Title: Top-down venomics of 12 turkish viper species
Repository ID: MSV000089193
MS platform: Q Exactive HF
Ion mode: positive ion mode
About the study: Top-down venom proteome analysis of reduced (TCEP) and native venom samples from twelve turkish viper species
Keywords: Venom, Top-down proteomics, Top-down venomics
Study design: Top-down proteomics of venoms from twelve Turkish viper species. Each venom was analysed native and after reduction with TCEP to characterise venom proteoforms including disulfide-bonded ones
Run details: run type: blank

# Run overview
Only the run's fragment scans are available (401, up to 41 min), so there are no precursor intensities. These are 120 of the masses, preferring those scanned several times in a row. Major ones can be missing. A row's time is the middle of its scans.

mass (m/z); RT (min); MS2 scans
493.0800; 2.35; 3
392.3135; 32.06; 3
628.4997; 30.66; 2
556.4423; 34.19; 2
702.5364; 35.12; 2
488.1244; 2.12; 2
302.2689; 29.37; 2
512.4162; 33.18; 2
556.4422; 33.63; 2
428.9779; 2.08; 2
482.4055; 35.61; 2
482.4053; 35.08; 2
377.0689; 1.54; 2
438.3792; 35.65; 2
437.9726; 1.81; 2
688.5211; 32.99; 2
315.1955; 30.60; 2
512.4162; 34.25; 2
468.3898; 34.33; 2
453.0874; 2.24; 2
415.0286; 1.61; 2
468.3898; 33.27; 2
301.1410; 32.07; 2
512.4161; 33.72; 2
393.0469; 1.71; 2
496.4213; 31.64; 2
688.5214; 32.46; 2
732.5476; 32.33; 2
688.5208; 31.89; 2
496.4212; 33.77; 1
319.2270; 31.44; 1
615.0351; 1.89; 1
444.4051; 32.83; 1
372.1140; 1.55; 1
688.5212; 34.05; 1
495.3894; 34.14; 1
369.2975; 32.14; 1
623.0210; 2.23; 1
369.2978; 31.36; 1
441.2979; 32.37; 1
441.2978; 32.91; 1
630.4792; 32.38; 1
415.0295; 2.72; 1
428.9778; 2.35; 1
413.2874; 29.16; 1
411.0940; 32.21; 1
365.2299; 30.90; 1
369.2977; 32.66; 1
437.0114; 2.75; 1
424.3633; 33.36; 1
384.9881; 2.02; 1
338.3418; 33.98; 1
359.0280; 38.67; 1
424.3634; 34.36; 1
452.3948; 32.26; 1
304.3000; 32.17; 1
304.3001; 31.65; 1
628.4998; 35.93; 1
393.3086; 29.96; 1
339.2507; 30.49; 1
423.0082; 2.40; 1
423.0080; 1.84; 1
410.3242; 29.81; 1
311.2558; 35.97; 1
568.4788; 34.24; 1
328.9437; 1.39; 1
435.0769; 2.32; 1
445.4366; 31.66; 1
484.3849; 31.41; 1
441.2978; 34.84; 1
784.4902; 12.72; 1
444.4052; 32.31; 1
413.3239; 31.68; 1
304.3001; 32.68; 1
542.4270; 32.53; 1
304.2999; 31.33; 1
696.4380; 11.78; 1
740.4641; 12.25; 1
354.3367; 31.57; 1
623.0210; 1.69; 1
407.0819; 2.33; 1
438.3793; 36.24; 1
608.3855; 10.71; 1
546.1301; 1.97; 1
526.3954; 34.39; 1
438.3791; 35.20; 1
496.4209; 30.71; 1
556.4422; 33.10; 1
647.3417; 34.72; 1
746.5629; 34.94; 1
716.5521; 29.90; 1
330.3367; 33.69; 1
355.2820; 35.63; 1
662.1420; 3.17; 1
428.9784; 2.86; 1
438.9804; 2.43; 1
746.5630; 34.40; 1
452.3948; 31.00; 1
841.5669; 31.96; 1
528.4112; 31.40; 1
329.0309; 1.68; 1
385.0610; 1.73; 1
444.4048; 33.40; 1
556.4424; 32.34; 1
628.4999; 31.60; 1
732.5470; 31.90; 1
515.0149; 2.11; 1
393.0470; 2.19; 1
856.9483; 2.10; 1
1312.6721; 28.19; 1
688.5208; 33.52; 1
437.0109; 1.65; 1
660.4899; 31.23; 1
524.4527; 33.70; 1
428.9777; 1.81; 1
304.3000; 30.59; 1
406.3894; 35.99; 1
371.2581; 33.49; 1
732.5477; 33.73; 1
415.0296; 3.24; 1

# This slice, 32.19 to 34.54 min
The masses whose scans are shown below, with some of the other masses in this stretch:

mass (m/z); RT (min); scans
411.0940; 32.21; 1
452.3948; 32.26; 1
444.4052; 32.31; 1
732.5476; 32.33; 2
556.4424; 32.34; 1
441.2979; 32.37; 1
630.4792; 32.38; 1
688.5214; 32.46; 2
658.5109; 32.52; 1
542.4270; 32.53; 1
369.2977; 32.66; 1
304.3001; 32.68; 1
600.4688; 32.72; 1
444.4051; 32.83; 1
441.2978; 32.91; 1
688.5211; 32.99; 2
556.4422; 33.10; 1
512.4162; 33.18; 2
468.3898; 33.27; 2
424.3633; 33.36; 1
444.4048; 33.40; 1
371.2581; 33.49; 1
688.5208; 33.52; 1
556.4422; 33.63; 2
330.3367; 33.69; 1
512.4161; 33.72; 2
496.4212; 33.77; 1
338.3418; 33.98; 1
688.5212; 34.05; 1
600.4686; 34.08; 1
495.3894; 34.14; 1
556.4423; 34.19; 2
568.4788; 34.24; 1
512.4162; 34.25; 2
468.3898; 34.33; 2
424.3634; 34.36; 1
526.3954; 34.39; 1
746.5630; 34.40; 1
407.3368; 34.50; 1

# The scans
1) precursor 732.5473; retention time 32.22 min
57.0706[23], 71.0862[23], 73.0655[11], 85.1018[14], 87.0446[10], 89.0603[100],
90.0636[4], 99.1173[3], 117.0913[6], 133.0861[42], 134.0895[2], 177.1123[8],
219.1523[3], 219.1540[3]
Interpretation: Ion C36H78NO13+, likely [M+NH4]+ of C36H74O13; structure open. Likely class: Organooxygen compounds.
Fragment ions: m/z 57.0706 C4H9+ | m/z 71.0862 C5H11+ | m/z 73.0655 C4H9O+ | m/z 85.1018 C6H13+ | m/z 87.0446 C4H7O2+ | m/z 89.0603 C4H9O2+ | m/z 117.0913 C6H13O2+
Ranked candidates for C36H74O13 [M+NH4]+: CCCCCCCCCCCCOCCOCCOCCOCCOCCOCCOCCOCCOCCOCCOCCOCCO, p=55% | something else, p=45%

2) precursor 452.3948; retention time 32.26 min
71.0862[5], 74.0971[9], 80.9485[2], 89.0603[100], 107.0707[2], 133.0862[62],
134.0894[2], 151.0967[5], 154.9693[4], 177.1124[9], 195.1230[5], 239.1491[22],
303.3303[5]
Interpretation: [M+NH4]+ of C24H50O6; a weak lead is CCCCCCCCCCCCCCOCCOCCOCCOCCOCCO or something close to it.
Fragment ions: m/z 71.0862 C5H11+ | m/z 151.0967 C6H15O4+ | m/z 195.1230 C8H19O5+ | m/z 239.1491 C10H23O6+
Ranked candidates for C24H50O6 [M+NH4]+: CCCCCCCCCCCCCCOCCOCCOCCOCCOCCO, p=43% | something else, p=57%

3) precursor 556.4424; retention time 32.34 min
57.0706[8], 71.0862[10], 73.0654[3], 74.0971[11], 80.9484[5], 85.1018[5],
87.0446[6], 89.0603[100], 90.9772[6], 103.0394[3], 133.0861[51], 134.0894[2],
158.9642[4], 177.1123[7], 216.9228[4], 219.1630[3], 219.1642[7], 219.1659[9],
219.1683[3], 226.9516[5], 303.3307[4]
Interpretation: [M+NH4]+ of C28H58O9; a weak lead is Octaethylene glycol monododecyl ether, CCCCCCCCCCCCOCCOCCOCCOCCOCCOCCOCCOCCO or something close to it.
Fragment ions: m/z 57.0706 C4H9+ | m/z 71.0862 C5H11+ | m/z 85.1018 C6H13+ | m/z 87.0446 C4H7O2+ | m/z 89.0603 C4H9O2+
Ranked candidates for C28H58O9 [M+NH4]+: Octaethylene glycol monododecyl ether, CCCCCCCCCCCCOCCOCCOCCOCCOCCOCCOCCOCCO, p=40% | something else, p=60%

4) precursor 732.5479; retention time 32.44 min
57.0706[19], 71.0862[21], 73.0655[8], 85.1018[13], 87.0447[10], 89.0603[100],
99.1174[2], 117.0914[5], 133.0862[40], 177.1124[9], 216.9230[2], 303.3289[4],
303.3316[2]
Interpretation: Ion C36H78NO13+, likely [M+NH4]+ of C36H74O13; structure open.
Fragment ions: m/z 57.0706 C4H9+ | m/z 71.0862 C5H11+ | m/z 73.0655 C4H9O+ | m/z 85.1018 C6H13+ | m/z 87.0447 C4H7O2+ | m/z 89.0603 C4H9O2+ | m/z 117.0914 C6H13O2+
Ranked candidates for C36H74O13 [M+NH4]+: CCCCCCCCCCCCOCCOCCOCCOCCOCCOCCOCCOCCOCCOCCOCCOCCO, p=55% | something else, p=45%

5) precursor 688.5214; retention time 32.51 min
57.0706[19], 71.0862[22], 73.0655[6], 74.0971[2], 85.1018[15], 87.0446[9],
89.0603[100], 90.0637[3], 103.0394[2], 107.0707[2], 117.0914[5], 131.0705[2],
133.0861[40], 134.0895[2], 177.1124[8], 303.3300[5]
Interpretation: Ion C34H74NO12+, likely [M+NH4]+ of C34H70O12; structure open.
Fragment ions: m/z 57.0706 C4H9+ | m/z 71.0862 C5H11+ | m/z 73.0655 C4H9O+ | m/z 85.1018 C6H13+ | m/z 87.0446 C4H7O2+ | m/z 89.0603 C4H9O2+ | m/z 117.0914 C6H13O2+
Ranked candidates for C34H70O12 [M+NH4]+: CCCCCCCCCCCCOCCOCCOCCOCCOCCOCCOCCOCCOCCOCCOCCO, p=52% | something else, p=48%

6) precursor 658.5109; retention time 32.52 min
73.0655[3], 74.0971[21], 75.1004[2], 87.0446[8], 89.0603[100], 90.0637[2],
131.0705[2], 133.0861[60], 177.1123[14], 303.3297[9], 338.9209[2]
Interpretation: The ion is C33H72NO11+.
Fragment ions: m/z 87.0446 C4H7O2+ | m/z 89.0603 C4H9O2+

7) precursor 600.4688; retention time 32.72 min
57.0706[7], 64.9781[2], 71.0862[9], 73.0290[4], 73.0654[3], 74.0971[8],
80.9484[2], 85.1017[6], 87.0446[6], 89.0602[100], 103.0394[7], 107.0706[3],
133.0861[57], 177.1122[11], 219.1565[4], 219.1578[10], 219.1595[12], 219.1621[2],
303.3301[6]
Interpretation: The ion is C30H66NO10+.
Fragment ions: m/z 57.0706 C4H9+ | m/z 71.0862 C5H11+ | m/z 73.0290 C3H5O2+ | m/z 85.1017 C6H13+ | m/z 87.0446 C4H7O2+ | m/z 89.0602 C4H9O2+ | m/z 103.0394 C4H7O3+ | m/z 219.1595 C11H23O4+

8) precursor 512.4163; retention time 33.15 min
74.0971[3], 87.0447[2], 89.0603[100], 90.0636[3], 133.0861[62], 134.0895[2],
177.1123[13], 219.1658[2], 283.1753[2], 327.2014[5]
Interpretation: Ion C26H58NO8+, likely [M+NH4]+ of C26H54O8; structure open. Likely class: Organooxygen compounds.
Fragment ions: m/z 89.0603 C4H9O2+ | m/z 327.2014 C14H31O8+

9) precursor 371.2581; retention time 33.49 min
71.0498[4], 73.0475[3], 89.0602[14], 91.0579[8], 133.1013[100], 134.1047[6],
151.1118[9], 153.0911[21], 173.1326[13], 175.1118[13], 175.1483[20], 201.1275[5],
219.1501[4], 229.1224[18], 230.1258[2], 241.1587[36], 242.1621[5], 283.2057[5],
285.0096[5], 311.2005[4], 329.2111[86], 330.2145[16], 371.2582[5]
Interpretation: The ion is C24H35O3+.
Fragment ions: m/z 151.1118 C10H15O+ | m/z 153.0911 C9H13O2+ | m/z 173.1326 C13H17+ | m/z 175.1118 C12H15O+ | m/z 175.1483 C13H19+ | m/z 201.1275 C14H17O+ | m/z 229.1224 C15H17O2+ | m/z 241.1587 C17H21O+ | m/z 283.2057 C20H27O+ | m/z 311.2005 C21H27O2+ | m/z 329.2111 C21H29O3+ | m/z 371.2582 precursor

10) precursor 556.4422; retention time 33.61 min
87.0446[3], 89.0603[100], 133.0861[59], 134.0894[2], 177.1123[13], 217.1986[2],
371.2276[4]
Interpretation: Ion C28H62NO9+, likely [M+NH4]+ of C28H58O9; structure open.
Fragment ions: m/z 89.0603 C4H9O2+
Ranked candidates for C28H58O9 [M+NH4]+: Octaethylene glycol monododecyl ether, CCCCCCCCCCCCOCCOCCOCCOCCOCCOCCOCCOCCO, p=62% | something else, p=38%

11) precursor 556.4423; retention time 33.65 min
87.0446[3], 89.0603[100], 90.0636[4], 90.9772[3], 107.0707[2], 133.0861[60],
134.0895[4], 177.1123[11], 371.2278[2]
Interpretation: Ion C28H62NO9+, likely [M+NH4]+ of C28H58O9; structure open.
Fragment ions: m/z 89.0603 C4H9O2+
Ranked candidates for C28H58O9 [M+NH4]+: Octaethylene glycol monododecyl ether, CCCCCCCCCCCCOCCOCCOCCOCCOCCOCCOCCOCCO, p=62% | something else, p=38%

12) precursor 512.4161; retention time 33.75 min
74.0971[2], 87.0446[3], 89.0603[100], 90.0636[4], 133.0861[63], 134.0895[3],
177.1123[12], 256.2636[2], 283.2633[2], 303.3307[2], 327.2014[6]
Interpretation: Ion C26H58NO8+, likely [M+NH4]+ of C26H54O8; structure open. Likely class: Organooxygen compounds.
Fragment ions: m/z 89.0603 C4H9O2+ | m/z 327.2014 C14H31O8+

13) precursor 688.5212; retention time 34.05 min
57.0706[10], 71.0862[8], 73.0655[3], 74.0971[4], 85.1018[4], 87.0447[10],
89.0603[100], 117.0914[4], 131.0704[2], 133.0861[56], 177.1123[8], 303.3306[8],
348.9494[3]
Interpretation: Ion C34H74NO12+, likely [M+NH4]+ of C34H70O12; structure open.
Fragment ions: m/z 57.0706 C4H9+ | m/z 71.0862 C5H11+ | m/z 85.1018 C6H13+ | m/z 87.0447 C4H7O2+ | m/z 89.0603 C4H9O2+ | m/z 117.0914 C6H13O2+

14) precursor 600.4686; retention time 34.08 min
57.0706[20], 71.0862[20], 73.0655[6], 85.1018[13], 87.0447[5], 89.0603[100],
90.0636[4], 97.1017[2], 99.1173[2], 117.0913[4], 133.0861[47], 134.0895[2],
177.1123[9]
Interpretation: [M+NH4]+ of Polidocanol (C30H62O10); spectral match. CCCCCCCCCCCCOCCOCCOCCOCCOCCOCCOCCOCCOCCO Chain, branch and double-bond positions are not determined.
Fragment ions: m/z 57.0706 C4H9+ | m/z 71.0862 C5H11+ | m/z 73.0655 C4H9O+ | m/z 85.1018 C6H13+ | m/z 87.0447 C4H7O2+ | m/z 89.0603 C4H9O2+ | m/z 97.1017 C7H13+ | m/z 99.1173 C7H15+ | m/z 117.0913 C6H13O2+

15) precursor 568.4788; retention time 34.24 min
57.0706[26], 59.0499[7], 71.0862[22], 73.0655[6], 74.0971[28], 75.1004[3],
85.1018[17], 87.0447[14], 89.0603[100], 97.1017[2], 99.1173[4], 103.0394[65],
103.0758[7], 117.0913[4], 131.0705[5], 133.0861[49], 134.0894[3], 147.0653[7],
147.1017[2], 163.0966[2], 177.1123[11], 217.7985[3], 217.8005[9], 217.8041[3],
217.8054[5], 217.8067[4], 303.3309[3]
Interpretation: The ion is C30H66NO8+. Likely class: Organooxygen compounds.
Fragment ions: m/z 57.0706 C4H9+ | m/z 59.0499 C3H7O+ | m/z 71.0862 C5H11+ | m/z 73.0655 C4H9O+ | m/z 85.1018 C6H13+ | m/z 87.0447 C4H7O2+ | m/z 103.0394 C4H7O3+ | m/z 103.0758 C5H11O2+ | m/z 131.0705 C6H11O3+ | m/z 147.0653 C6H11O4+

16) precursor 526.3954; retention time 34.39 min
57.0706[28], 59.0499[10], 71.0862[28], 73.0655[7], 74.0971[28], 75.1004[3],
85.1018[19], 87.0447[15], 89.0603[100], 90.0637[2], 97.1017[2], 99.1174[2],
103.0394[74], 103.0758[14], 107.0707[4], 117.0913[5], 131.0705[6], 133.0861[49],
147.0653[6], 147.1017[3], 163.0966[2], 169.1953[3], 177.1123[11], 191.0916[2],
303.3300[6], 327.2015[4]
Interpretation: The ion is C26H56NO9+.
Fragment ions: m/z 57.0706 C4H9+ | m/z 59.0499 C3H7O+ | m/z 71.0862 C5H11+ | m/z 73.0655 C4H9O+ | m/z 85.1018 C6H13+ | m/z 87.0447 C4H7O2+ | m/z 89.0603 C4H9O2+ | m/z 103.0394 C4H7O3+ | m/z 103.0758 C5H11O2+ | m/z 117.0913 C6H13O2+ | m/z 131.0705 C6H11O3+ | m/z 147.0653 C6H11O4+

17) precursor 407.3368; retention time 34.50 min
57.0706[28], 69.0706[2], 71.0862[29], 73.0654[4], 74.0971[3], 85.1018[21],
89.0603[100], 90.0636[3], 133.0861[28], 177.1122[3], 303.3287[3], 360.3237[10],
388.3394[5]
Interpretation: [M+H]+ of C22H46O6. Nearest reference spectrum Laureth-5, CCCCCCCCCCCCOCCOCCOCCOCCOCCO; the fit is partial, so an isomer is as likely. Chain isomers are possible.
Fragment ions: m/z 57.0706 C4H9+ | m/z 69.0706 C5H9+ | m/z 71.0862 C5H11+ | m/z 73.0654 C4H9O+ | m/z 85.1018 C6H13+

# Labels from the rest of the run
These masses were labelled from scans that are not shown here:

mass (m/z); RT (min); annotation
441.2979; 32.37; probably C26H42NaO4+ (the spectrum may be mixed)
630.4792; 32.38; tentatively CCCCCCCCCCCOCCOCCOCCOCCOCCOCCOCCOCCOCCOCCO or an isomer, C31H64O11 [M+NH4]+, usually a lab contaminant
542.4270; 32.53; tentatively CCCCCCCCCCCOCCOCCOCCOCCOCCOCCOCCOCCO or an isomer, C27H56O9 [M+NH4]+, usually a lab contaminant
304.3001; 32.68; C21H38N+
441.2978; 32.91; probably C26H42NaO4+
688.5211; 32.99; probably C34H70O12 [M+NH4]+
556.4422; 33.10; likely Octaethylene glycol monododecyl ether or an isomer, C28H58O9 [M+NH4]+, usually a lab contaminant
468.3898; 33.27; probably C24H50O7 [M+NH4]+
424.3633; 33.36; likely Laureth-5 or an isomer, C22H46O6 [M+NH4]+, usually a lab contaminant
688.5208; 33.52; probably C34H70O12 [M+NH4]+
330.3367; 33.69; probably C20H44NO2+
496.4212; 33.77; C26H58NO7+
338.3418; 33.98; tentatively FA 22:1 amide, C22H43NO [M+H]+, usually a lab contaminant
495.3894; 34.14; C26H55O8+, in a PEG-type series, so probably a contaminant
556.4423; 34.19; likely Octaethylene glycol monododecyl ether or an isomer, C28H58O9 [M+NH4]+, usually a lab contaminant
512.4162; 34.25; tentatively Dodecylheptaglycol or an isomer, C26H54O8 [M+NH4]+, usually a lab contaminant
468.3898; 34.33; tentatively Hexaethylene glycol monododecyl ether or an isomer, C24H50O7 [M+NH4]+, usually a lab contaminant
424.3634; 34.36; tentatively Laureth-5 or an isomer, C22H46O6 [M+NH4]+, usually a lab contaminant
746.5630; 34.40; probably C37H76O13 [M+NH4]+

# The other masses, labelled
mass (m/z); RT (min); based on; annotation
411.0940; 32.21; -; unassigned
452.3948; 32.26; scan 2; tentatively CCCCCCCCCCCCCCOCCOCCOCCOCCOCCO or an isomer, C24H50O6 [M+NH4]+, usually a lab contaminant
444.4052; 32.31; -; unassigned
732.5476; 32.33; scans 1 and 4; probably C36H74O13 [M+NH4]+
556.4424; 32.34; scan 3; tentatively Octaethylene glycol monododecyl ether or an isomer, C28H58O9 [M+NH4]+, usually a lab contaminant
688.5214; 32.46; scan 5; probably C34H70O12 [M+NH4]+
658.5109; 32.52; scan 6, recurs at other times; C33H72NO11+ (perhaps background, or a peak's tail)
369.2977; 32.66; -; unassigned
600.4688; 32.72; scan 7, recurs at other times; C30H66NO10+ (perhaps background, or a peak's tail)
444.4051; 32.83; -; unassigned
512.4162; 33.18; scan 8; probably C26H54O8 [M+NH4]+
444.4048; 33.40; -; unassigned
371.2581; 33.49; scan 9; C24H35O3+
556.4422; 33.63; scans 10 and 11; probably C28H58O9 [M+NH4]+
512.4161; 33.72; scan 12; probably C26H54O8 [M+NH4]+
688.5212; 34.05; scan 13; probably C34H70O12 [M+NH4]+
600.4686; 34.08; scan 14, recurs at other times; putatively Polidocanol or an isomer, C30H62O10 [M+NH4]+, usually a lab contaminant (perhaps background, or a peak's tail)
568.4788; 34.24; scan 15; C30H66NO8+
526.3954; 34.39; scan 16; C26H56NO9+
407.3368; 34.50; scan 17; tentatively Laureth-5 or an isomer, C22H46O6 [M+H]+, usually a lab contaminant